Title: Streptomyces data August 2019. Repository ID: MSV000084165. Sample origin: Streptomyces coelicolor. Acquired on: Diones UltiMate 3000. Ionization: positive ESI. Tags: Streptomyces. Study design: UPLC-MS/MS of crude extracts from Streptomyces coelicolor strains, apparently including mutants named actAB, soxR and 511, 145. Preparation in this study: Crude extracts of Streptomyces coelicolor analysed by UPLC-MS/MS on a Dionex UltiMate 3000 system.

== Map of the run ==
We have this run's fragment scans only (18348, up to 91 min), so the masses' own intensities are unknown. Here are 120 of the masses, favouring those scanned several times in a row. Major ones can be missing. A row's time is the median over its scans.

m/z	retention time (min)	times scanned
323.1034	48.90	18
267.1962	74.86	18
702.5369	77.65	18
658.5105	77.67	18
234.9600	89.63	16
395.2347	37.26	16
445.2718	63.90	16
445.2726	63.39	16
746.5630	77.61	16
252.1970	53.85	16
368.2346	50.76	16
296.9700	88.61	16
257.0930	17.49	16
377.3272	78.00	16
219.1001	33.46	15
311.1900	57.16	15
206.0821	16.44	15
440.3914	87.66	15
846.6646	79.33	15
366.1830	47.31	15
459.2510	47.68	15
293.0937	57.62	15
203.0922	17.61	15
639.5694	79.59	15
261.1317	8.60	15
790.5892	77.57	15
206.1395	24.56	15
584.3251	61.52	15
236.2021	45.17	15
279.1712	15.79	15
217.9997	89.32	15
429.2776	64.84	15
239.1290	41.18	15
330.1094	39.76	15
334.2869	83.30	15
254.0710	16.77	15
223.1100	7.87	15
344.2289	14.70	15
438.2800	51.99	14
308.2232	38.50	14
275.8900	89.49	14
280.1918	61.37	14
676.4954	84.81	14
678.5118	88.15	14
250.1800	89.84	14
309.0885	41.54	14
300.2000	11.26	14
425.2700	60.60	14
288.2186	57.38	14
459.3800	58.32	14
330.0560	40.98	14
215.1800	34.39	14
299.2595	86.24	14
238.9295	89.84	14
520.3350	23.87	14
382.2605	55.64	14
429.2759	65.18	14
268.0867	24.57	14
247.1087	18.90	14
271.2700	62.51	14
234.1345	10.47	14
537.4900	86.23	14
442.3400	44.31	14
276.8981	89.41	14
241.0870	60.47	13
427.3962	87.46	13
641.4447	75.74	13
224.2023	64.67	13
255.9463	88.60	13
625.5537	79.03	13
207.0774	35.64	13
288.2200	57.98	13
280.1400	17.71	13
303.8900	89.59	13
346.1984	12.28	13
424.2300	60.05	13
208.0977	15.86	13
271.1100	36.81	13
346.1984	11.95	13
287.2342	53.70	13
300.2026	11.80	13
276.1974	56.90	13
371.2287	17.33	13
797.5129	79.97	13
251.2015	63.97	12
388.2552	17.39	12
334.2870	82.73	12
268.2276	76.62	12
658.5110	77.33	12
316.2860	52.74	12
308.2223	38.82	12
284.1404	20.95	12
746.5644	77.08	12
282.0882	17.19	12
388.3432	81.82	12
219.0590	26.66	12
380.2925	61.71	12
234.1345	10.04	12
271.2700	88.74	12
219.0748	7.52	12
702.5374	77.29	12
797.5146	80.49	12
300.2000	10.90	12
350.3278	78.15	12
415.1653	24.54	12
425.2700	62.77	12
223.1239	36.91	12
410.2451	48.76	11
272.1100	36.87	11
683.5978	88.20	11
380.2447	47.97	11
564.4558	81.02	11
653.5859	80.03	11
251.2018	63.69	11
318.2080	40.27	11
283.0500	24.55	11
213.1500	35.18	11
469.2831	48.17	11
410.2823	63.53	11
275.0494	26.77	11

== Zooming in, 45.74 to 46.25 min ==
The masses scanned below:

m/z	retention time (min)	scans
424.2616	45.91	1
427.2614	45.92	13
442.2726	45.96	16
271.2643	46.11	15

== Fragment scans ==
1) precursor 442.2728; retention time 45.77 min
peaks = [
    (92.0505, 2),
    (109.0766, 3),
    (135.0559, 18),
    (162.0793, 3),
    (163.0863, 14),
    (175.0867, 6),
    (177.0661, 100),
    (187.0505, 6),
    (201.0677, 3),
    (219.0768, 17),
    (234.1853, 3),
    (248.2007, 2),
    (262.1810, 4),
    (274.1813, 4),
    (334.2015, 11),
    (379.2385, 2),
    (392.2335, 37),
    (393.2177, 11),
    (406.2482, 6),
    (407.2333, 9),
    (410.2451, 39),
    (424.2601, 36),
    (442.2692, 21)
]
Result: Best ion formula, uncertain: C25H36N3O4+.
Peak formulas, by exact mass: m/z 135.0559 C7H7N2O+; m/z 175.0867 C10H11N2O+; m/z 177.0661 C9H9N2O2+; m/z 187.0505 C10H7N2O2+; m/z 219.0768 C11H11N2O3+; m/z 410.2451 C24H32N3O3+ (CH4O lost); m/z 442.2692 C25H36N3O4+ precursor

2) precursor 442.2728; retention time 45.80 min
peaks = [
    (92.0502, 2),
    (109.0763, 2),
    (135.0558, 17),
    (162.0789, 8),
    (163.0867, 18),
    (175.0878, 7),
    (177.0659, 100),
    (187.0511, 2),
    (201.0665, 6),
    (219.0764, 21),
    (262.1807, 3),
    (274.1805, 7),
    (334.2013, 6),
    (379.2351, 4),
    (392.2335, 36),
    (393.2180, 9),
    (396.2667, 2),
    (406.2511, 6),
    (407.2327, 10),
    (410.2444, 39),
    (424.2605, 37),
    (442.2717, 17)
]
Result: Best ion formula, uncertain: C25H36N3O4+.
Peak formulas, by exact mass: m/z 135.0558 C7H7N2O+; m/z 163.0867 C9H11N2O+; m/z 175.0878 C10H11N2O+; m/z 177.0659 C9H9N2O2+; m/z 201.0665 C11H9N2O2+; m/z 393.2180 C24H29N2O3+; m/z 406.2511 C25H32N3O2+ (2 H2O lost); m/z 424.2605 C25H34N3O3+ (H2O lost); m/z 442.2717 C25H36N3O4+ precursor

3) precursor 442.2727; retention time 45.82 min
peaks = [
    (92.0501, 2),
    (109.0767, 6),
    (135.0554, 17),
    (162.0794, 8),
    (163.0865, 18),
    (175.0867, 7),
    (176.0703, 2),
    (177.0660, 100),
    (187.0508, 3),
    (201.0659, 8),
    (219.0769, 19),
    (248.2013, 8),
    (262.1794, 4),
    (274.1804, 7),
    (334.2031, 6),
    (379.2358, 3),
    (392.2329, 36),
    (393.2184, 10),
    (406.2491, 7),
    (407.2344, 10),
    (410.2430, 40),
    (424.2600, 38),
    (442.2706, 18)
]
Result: Ion formula C25H36N3O4+; adduct and structure open. A better scan would help confirm this.
Peak formulas, by exact mass: m/z 109.0767 C6H9N2+; m/z 135.0554 C7H7N2O+; m/z 175.0867 C10H11N2O+; m/z 177.0660 C9H9N2O2+; m/z 219.0769 C11H11N2O3+; m/z 334.2031 C19H28NO4+ (C6H8N2 lost); m/z 393.2184 C24H29N2O3+; m/z 407.2344 C25H31N2O3+ (H2O + NH3 lost); m/z 442.2706 C25H36N3O4+ precursor

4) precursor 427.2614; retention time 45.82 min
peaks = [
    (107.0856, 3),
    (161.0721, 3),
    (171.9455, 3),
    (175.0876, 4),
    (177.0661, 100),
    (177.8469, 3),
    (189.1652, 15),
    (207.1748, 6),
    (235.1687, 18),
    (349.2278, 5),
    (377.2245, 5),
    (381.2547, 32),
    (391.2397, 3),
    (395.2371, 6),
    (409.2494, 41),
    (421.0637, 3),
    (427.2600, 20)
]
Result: Best ion formula, uncertain: C25H35N2O4+.
Peak formulas, by exact mass: m/z 177.0661 C9H9N2O2+; m/z 189.1652 C14H21+; m/z 207.1748 C14H23O+; m/z 377.2245 C24H29N2O2+; m/z 381.2547 C24H33N2O2+ (CH2O2 lost); m/z 409.2494 C25H33N2O3+ (H2O lost); m/z 427.2600 C25H35N2O4+ precursor

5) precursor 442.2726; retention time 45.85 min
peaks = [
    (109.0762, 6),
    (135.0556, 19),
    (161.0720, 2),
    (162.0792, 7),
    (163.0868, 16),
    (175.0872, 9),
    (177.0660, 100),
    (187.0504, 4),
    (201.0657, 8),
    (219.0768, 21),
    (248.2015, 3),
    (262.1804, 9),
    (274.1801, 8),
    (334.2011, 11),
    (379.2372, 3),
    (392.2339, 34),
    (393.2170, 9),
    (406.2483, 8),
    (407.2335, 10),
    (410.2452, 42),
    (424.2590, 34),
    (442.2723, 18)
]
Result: Best ion formula, uncertain: C25H36N3O4+.
Peak formulas, by exact mass: m/z 109.0762 C6H9N2+; m/z 135.0556 C7H7N2O+; m/z 163.0868 C9H11N2O+; m/z 175.0872 C10H11N2O+; m/z 177.0660 C9H9N2O2+; m/z 219.0768 C11H11N2O3+; m/z 410.2452 C24H32N3O3+ (CH4O lost); m/z 442.2723 C25H36N3O4+ precursor

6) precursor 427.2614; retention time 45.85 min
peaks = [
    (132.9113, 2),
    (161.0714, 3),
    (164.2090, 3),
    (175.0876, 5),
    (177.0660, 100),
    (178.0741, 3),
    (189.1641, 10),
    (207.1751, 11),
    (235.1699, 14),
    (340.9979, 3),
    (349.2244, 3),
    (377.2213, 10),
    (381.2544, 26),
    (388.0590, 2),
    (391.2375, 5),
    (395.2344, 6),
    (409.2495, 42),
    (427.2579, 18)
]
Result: Best ion formula, uncertain: C25H35N2O4+.
Peak formulas, by exact mass: m/z 175.0876 C10H11N2O+; m/z 177.0660 C9H9N2O2+; m/z 189.1641 C14H21+; m/z 207.1751 C14H23O+; m/z 235.1699 C15H23O2+ (C10H12N2O2 lost); m/z 381.2544 C24H33N2O2+ (CH2O2 lost); m/z 395.2344 C24H31N2O3+ (CH4O lost); m/z 409.2495 C25H33N2O3+ (H2O lost); m/z 427.2579 C25H35N2O4+ precursor

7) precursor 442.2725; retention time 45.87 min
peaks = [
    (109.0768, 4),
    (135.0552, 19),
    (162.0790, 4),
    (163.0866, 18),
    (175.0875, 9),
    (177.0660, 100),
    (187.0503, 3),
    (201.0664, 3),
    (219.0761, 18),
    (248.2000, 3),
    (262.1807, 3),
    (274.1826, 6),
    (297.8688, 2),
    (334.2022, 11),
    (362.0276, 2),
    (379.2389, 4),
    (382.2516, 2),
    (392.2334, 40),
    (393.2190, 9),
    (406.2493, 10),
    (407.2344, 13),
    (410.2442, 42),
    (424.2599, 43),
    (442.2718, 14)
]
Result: Ion formula C25H36N3O4+; adduct and structure open. A better scan would help confirm this.
Peak formulas, by exact mass: m/z 135.0552 C7H7N2O+; m/z 163.0866 C9H11N2O+; m/z 175.0875 C10H11N2O+; m/z 177.0660 C9H9N2O2+; m/z 274.1826 C17H24NO2+ (C8H12N2O2 lost); m/z 334.2022 C19H28NO4+ (C6H8N2 lost); m/z 379.2389 C24H31N2O2+ (CH5NO2 lost); m/z 393.2190 C24H29N2O3+; m/z 407.2344 C25H31N2O3+ (H2O + NH3 lost); m/z 442.2718 C25H36N3O4+ precursor

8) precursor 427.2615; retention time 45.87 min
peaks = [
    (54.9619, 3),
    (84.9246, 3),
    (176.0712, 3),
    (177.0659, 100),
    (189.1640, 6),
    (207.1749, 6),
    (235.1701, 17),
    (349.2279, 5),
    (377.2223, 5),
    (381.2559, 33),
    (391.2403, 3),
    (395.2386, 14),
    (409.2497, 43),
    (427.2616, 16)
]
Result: Best ion formula, uncertain: C25H35N2O4+.

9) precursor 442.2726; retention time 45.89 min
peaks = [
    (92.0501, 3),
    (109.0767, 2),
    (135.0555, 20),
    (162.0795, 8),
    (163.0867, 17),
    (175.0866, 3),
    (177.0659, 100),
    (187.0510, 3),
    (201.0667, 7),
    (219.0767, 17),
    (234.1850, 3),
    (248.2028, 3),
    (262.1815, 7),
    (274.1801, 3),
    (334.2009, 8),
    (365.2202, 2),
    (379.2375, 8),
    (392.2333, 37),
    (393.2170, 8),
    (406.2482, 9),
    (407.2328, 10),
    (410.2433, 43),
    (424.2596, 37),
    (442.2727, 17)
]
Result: Best ion formula, uncertain: C25H36N3O4+. A better scan would help confirm this.

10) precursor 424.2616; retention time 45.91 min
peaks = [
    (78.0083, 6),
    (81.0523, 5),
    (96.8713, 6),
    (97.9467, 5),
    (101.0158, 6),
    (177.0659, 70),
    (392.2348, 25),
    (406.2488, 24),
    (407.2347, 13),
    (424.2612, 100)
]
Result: Best ion formula, uncertain: C25H34N3O3+. This ion alone may not settle the call.

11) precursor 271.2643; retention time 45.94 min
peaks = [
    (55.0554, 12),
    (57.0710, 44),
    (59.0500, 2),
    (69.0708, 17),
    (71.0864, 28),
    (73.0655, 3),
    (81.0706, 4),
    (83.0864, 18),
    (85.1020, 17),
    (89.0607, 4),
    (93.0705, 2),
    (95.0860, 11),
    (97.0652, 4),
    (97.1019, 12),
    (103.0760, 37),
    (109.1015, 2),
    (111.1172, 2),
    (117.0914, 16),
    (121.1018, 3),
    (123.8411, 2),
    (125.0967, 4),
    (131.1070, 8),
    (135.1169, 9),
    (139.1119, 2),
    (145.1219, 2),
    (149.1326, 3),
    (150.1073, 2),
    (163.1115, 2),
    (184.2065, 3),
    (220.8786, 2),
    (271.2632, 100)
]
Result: Likely formula C17H34O2 ([M+H]+, ion C17H35O2+). Class: Fatty Acyls.
Peak formulas, by exact mass: m/z 55.0554 C4H7+; m/z 57.0710 C4H9+; m/z 59.0500 C3H7O+; m/z 69.0708 C5H9+; m/z 71.0864 C5H11+; m/z 73.0655 C4H9O+ (C13H26O lost); m/z 81.0706 C6H9+; m/z 83.0864 C6H11+ (C11H24O2 lost); m/z 85.1020 C6H13+ (C11H22O2 lost); m/z 93.0705 C7H9+; m/z 95.0860 C7H11+; m/z 97.0652 C6H9O+; m/z 97.1019 C7H13+ (C10H22O2 lost); m/z 103.0760 C5H11O2+ (C12H24 lost); m/z 109.1015 C8H13+; m/z 111.1172 C8H15+ (C9H20O2 lost); m/z 117.0914 C6H13O2+ (C11H22 lost); m/z 121.1018 C9H13+; m/z 125.0967 C8H13O+; m/z 131.1070 C7H15O2+ (C10H20 lost); m/z 135.1169 C10H15+; m/z 139.1119 C9H15O+; m/z 149.1326 C11H17+; m/z 271.2632 C17H35O2+ precursor
Candidates for C17H34O2 [M+H]+, with the chance of each: Methyl hexadecanoate, CCCCCCCCCCCCCCCC(=O)OC, p=0.38; not listed, p=0.62

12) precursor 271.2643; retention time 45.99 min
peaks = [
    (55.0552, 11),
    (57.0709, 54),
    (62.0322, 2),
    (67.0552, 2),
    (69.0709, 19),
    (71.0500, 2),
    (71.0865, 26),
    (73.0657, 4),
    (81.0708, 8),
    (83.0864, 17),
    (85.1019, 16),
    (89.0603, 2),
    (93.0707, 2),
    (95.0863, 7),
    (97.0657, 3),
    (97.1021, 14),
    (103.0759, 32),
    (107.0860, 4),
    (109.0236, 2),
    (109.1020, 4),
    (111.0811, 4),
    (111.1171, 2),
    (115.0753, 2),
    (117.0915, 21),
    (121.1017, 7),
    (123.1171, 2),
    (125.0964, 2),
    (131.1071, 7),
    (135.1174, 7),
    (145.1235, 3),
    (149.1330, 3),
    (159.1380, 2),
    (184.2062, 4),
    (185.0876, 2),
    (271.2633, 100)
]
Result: Likely formula C17H34O2 ([M+H]+, ion C17H35O2+). Class: Fatty Acyls.
Peak formulas, by exact mass: m/z 55.0552 C4H7+; m/z 57.0709 C4H9+; m/z 69.0709 C5H9+; m/z 71.0500 C4H7O+; m/z 71.0865 C5H11+; m/z 73.0657 C4H9O+ (C13H26O lost); m/z 81.0708 C6H9+; m/z 83.0864 C6H11+ (C11H24O2 lost); m/z 85.1019 C6H13+ (C11H22O2 lost); m/z 95.0863 C7H11+; m/z 97.0657 C6H9O+; m/z 97.1021 C7H13+ (C10H22O2 lost); m/z 103.0759 C5H11O2+ (C12H24 lost); m/z 107.0860 C8H11+; m/z 109.1020 C8H13+; m/z 111.0811 C7H11O+; m/z 117.0915 C6H13O2+ (C11H22 lost); m/z 121.1017 C9H13+; m/z 131.1071 C7H15O2+ (C10H20 lost); m/z 135.1174 C10H15+; m/z 145.1235 C8H17O2+ (C9H18 lost); m/z 149.1330 C11H17+; m/z 159.1380 C9H19O2+ (C8H16 lost); m/z 271.2633 C17H35O2+ precursor
Candidates for C17H34O2 [M+H]+, with the chance of each: Methyl hexadecanoate, CCCCCCCCCCCCCCCC(=O)OC, p=0.38; not listed, p=0.62

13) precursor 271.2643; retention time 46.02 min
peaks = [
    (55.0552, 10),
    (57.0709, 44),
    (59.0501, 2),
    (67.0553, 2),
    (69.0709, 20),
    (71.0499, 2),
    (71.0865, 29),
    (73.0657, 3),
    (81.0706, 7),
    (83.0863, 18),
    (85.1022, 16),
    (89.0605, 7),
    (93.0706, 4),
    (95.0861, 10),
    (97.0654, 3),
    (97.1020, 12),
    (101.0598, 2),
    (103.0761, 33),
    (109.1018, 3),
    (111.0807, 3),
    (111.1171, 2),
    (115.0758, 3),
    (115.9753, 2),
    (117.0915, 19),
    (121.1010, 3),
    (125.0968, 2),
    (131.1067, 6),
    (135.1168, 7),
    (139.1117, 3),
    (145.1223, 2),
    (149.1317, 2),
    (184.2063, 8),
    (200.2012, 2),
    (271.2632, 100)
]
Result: Likely formula C17H34O2 ([M+H]+, ion C17H35O2+). Class: Fatty Acyls.
Peak formulas, by exact mass: m/z 55.0552 C4H7+; m/z 57.0709 C4H9+; m/z 59.0501 C3H7O+; m/z 67.0553 C5H7+; m/z 69.0709 C5H9+; m/z 71.0499 C4H7O+; m/z 71.0865 C5H11+; m/z 73.0657 C4H9O+ (C13H26O lost); m/z 81.0706 C6H9+; m/z 83.0863 C6H11+ (C11H24O2 lost); m/z 85.1022 C6H13+ (C11H22O2 lost); m/z 93.0706 C7H9+; m/z 95.0861 C7H11+; m/z 97.0654 C6H9O+; m/z 97.1020 C7H13+ (C10H22O2 lost); m/z 103.0761 C5H11O2+ (C12H24 lost); m/z 109.1018 C8H13+; m/z 111.0807 C7H11O+; m/z 111.1171 C8H15+ (C9H20O2 lost); m/z 115.0758 C6H11O2+ (C11H24 lost); m/z 117.0915 C6H13O2+ (C11H22 lost); m/z 121.1010 C9H13+; m/z 125.0968 C8H13O+; m/z 131.1067 C7H15O2+ (C10H20 lost); m/z 135.1168 C10H15+; m/z 139.1117 C9H15O+; m/z 145.1223 C8H17O2+ (C9H18 lost); m/z 271.2632 C17H35O2+ precursor
Candidates for C17H34O2 [M+H]+, with the chance of each: Methyl hexadecanoate, CCCCCCCCCCCCCCCC(=O)OC, p=0.38; not listed, p=0.62

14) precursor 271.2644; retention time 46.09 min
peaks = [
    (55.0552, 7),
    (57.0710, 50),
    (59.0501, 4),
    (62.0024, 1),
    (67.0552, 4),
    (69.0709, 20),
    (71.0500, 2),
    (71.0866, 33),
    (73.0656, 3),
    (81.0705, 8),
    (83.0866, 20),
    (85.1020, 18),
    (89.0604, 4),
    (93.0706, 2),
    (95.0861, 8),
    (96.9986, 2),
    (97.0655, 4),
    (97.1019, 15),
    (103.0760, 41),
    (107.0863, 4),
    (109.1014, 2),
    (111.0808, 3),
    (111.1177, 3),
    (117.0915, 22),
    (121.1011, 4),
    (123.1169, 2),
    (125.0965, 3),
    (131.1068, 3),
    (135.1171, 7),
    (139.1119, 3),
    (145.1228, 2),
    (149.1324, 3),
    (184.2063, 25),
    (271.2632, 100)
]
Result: Likely formula C17H34O2 ([M+H]+, ion C17H35O2+). Class: Fatty Acyls.
Peak formulas, by exact mass: m/z 55.0552 C4H7+; m/z 57.0710 C4H9+; m/z 59.0501 C3H7O+; m/z 67.0552 C5H7+; m/z 69.0709 C5H9+; m/z 71.0500 C4H7O+; m/z 71.0866 C5H11+; m/z 73.0656 C4H9O+ (C13H26O lost); m/z 81.0705 C6H9+; m/z 83.0866 C6H11+ (C11H24O2 lost); m/z 85.1020 C6H13+ (C11H22O2 lost); m/z 93.0706 C7H9+; m/z 95.0861 C7H11+; m/z 97.0655 C6H9O+; m/z 97.1019 C7H13+ (C10H22O2 lost); m/z 103.0760 C5H11O2+ (C12H24 lost); m/z 107.0863 C8H11+; m/z 111.0808 C7H11O+; m/z 111.1177 C8H15+ (C9H20O2 lost); m/z 117.0915 C6H13O2+ (C11H22 lost); m/z 121.1011 C9H13+; m/z 123.1169 C9H15+; m/z 125.0965 C8H13O+; m/z 131.1068 C7H15O2+ (C10H20 lost); m/z 135.1171 C10H15+; m/z 139.1119 C9H15O+; m/z 145.1228 C8H17O2+ (C9H18 lost); m/z 149.1324 C11H17+; m/z 271.2632 C17H35O2+ precursor
Candidates for C17H34O2 [M+H]+, with the chance of each: Methyl hexadecanoate, CCCCCCCCCCCCCCCC(=O)OC, p=0.38; not listed, p=0.62

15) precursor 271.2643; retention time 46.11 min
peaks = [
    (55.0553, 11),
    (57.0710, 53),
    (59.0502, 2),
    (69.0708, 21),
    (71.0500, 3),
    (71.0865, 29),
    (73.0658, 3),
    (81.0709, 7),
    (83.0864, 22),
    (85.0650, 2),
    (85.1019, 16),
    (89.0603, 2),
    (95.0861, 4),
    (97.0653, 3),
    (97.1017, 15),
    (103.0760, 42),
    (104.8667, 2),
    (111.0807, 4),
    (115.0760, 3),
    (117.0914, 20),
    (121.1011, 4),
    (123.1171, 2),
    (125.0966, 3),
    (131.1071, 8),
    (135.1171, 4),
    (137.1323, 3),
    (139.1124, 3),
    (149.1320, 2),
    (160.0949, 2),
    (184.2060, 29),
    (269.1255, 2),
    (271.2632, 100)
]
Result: Likely formula C17H34O2 ([M+H]+, ion C17H35O2+). Class: Fatty Acyls.
Peak formulas, by exact mass: m/z 55.0553 C4H7+; m/z 57.0710 C4H9+; m/z 69.0708 C5H9+; m/z 71.0500 C4H7O+; m/z 71.0865 C5H11+; m/z 73.0658 C4H9O+ (C13H26O lost); m/z 81.0709 C6H9+; m/z 83.0864 C6H11+ (C11H24O2 lost); m/z 85.1019 C6H13+ (C11H22O2 lost); m/z 95.0861 C7H11+; m/z 97.0653 C6H9O+; m/z 97.1017 C7H13+ (C10H22O2 lost); m/z 103.0760 C5H11O2+ (C12H24 lost); m/z 111.0807 C7H11O+; m/z 115.0760 C6H11O2+ (C11H24 lost); m/z 117.0914 C6H13O2+ (C11H22 lost); m/z 121.1011 C9H13+; m/z 125.0966 C8H13O+; m/z 131.1071 C7H15O2+ (C10H20 lost); m/z 135.1171 C10H15+; m/z 139.1124 C9H15O+; m/z 271.2632 C17H35O2+ precursor
Candidates for C17H34O2 [M+H]+, with the chance of each: Methyl hexadecanoate, CCCCCCCCCCCCCCCC(=O)OC, p=0.38; not listed, p=0.62

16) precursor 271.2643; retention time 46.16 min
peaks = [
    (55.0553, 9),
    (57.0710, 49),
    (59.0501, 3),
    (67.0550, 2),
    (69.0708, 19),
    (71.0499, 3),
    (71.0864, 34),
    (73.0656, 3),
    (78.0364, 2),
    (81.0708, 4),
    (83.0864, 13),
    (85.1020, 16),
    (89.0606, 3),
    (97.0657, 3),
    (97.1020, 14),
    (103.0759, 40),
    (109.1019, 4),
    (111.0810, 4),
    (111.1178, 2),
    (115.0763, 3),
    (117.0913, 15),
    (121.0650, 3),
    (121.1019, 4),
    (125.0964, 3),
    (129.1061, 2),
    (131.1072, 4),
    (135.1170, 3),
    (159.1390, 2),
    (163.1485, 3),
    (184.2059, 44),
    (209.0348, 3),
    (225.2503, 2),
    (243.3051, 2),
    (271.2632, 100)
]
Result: Likely formula C17H34O2 ([M+H]+, ion C17H35O2+). Class: Fatty Acyls.
Peak formulas, by exact mass: m/z 55.0553 C4H7+; m/z 57.0710 C4H9+; m/z 59.0501 C3H7O+; m/z 67.0550 C5H7+; m/z 69.0708 C5H9+; m/z 71.0499 C4H7O+; m/z 71.0864 C5H11+; m/z 73.0656 C4H9O+ (C13H26O lost); m/z 81.0708 C6H9+; m/z 83.0864 C6H11+ (C11H24O2 lost); m/z 85.1020 C6H13+ (C11H22O2 lost); m/z 97.0657 C6H9O+; m/z 97.1020 C7H13+ (C10H22O2 lost); m/z 103.0759 C5H11O2+ (C12H24 lost); m/z 109.1019 C8H13+; m/z 111.0810 C7H11O+; m/z 111.1178 C8H15+ (C9H20O2 lost); m/z 115.0763 C6H11O2+ (C11H24 lost); m/z 117.0913 C6H13O2+ (C11H22 lost); m/z 121.1019 C9H13+; m/z 125.0964 C8H13O+; m/z 131.1072 C7H15O2+ (C10H20 lost); m/z 135.1170 C10H15+; m/z 159.1390 C9H19O2+ (C8H16 lost); m/z 271.2632 C17H35O2+ precursor
Candidates for C17H34O2 [M+H]+, with the chance of each: Methyl hexadecanoate, CCCCCCCCCCCCCCCC(=O)OC, p=0.37; not listed, p=0.63

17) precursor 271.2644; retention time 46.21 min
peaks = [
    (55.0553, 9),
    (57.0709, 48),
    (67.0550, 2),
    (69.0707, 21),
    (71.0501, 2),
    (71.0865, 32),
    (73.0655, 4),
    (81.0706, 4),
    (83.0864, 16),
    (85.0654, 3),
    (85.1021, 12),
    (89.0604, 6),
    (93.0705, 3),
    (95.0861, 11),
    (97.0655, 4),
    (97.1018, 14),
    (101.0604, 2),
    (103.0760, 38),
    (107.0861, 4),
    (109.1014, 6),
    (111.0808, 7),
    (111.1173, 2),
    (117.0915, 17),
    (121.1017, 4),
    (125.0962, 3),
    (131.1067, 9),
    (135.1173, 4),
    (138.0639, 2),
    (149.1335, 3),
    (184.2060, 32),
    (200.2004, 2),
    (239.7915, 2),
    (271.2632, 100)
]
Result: Likely formula C17H34O2 ([M+H]+, ion C17H35O2+). Class: Fatty Acyls.
Peak formulas, by exact mass: m/z 55.0553 C4H7+; m/z 57.0709 C4H9+; m/z 67.0550 C5H7+; m/z 69.0707 C5H9+; m/z 71.0501 C4H7O+; m/z 71.0865 C5H11+; m/z 73.0655 C4H9O+ (C13H26O lost); m/z 81.0706 C6H9+; m/z 83.0864 C6H11+ (C11H24O2 lost); m/z 85.0654 C5H9O+ (C12H26O lost); m/z 85.1021 C6H13+ (C11H22O2 lost); m/z 93.0705 C7H9+; m/z 95.0861 C7H11+; m/z 97.0655 C6H9O+; m/z 97.1018 C7H13+ (C10H22O2 lost); m/z 103.0760 C5H11O2+ (C12H24 lost); m/z 107.0861 C8H11+; m/z 109.1014 C8H13+; m/z 111.0808 C7H11O+; m/z 111.1173 C8H15+ (C9H20O2 lost); m/z 117.0915 C6H13O2+ (C11H22 lost); m/z 121.1017 C9H13+; m/z 125.0962 C8H13O+; m/z 131.1067 C7H15O2+ (C10H20 lost); m/z 135.1173 C10H15+; m/z 149.1335 C11H17+; m/z 271.2632 C17H35O2+ precursor
Candidates for C17H34O2 [M+H]+, with the chance of each: Methyl hexadecanoate, CCCCCCCCCCCCCCCC(=O)OC, p=0.38; not listed, p=0.62

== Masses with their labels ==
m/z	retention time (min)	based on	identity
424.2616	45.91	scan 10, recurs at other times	tentatively C25H34N3O3+ (perhaps background, or a peak's tail)
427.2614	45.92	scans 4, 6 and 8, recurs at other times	tentatively C25H35N2O4+ (perhaps background, or a peak's tail)
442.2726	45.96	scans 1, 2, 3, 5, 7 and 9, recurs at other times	tentatively C25H36N3O4+ (perhaps background, or a peak's tail)
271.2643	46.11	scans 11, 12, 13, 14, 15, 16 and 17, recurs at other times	probably C17H34O2 [M+H]+ (perhaps background, or a peak's tail)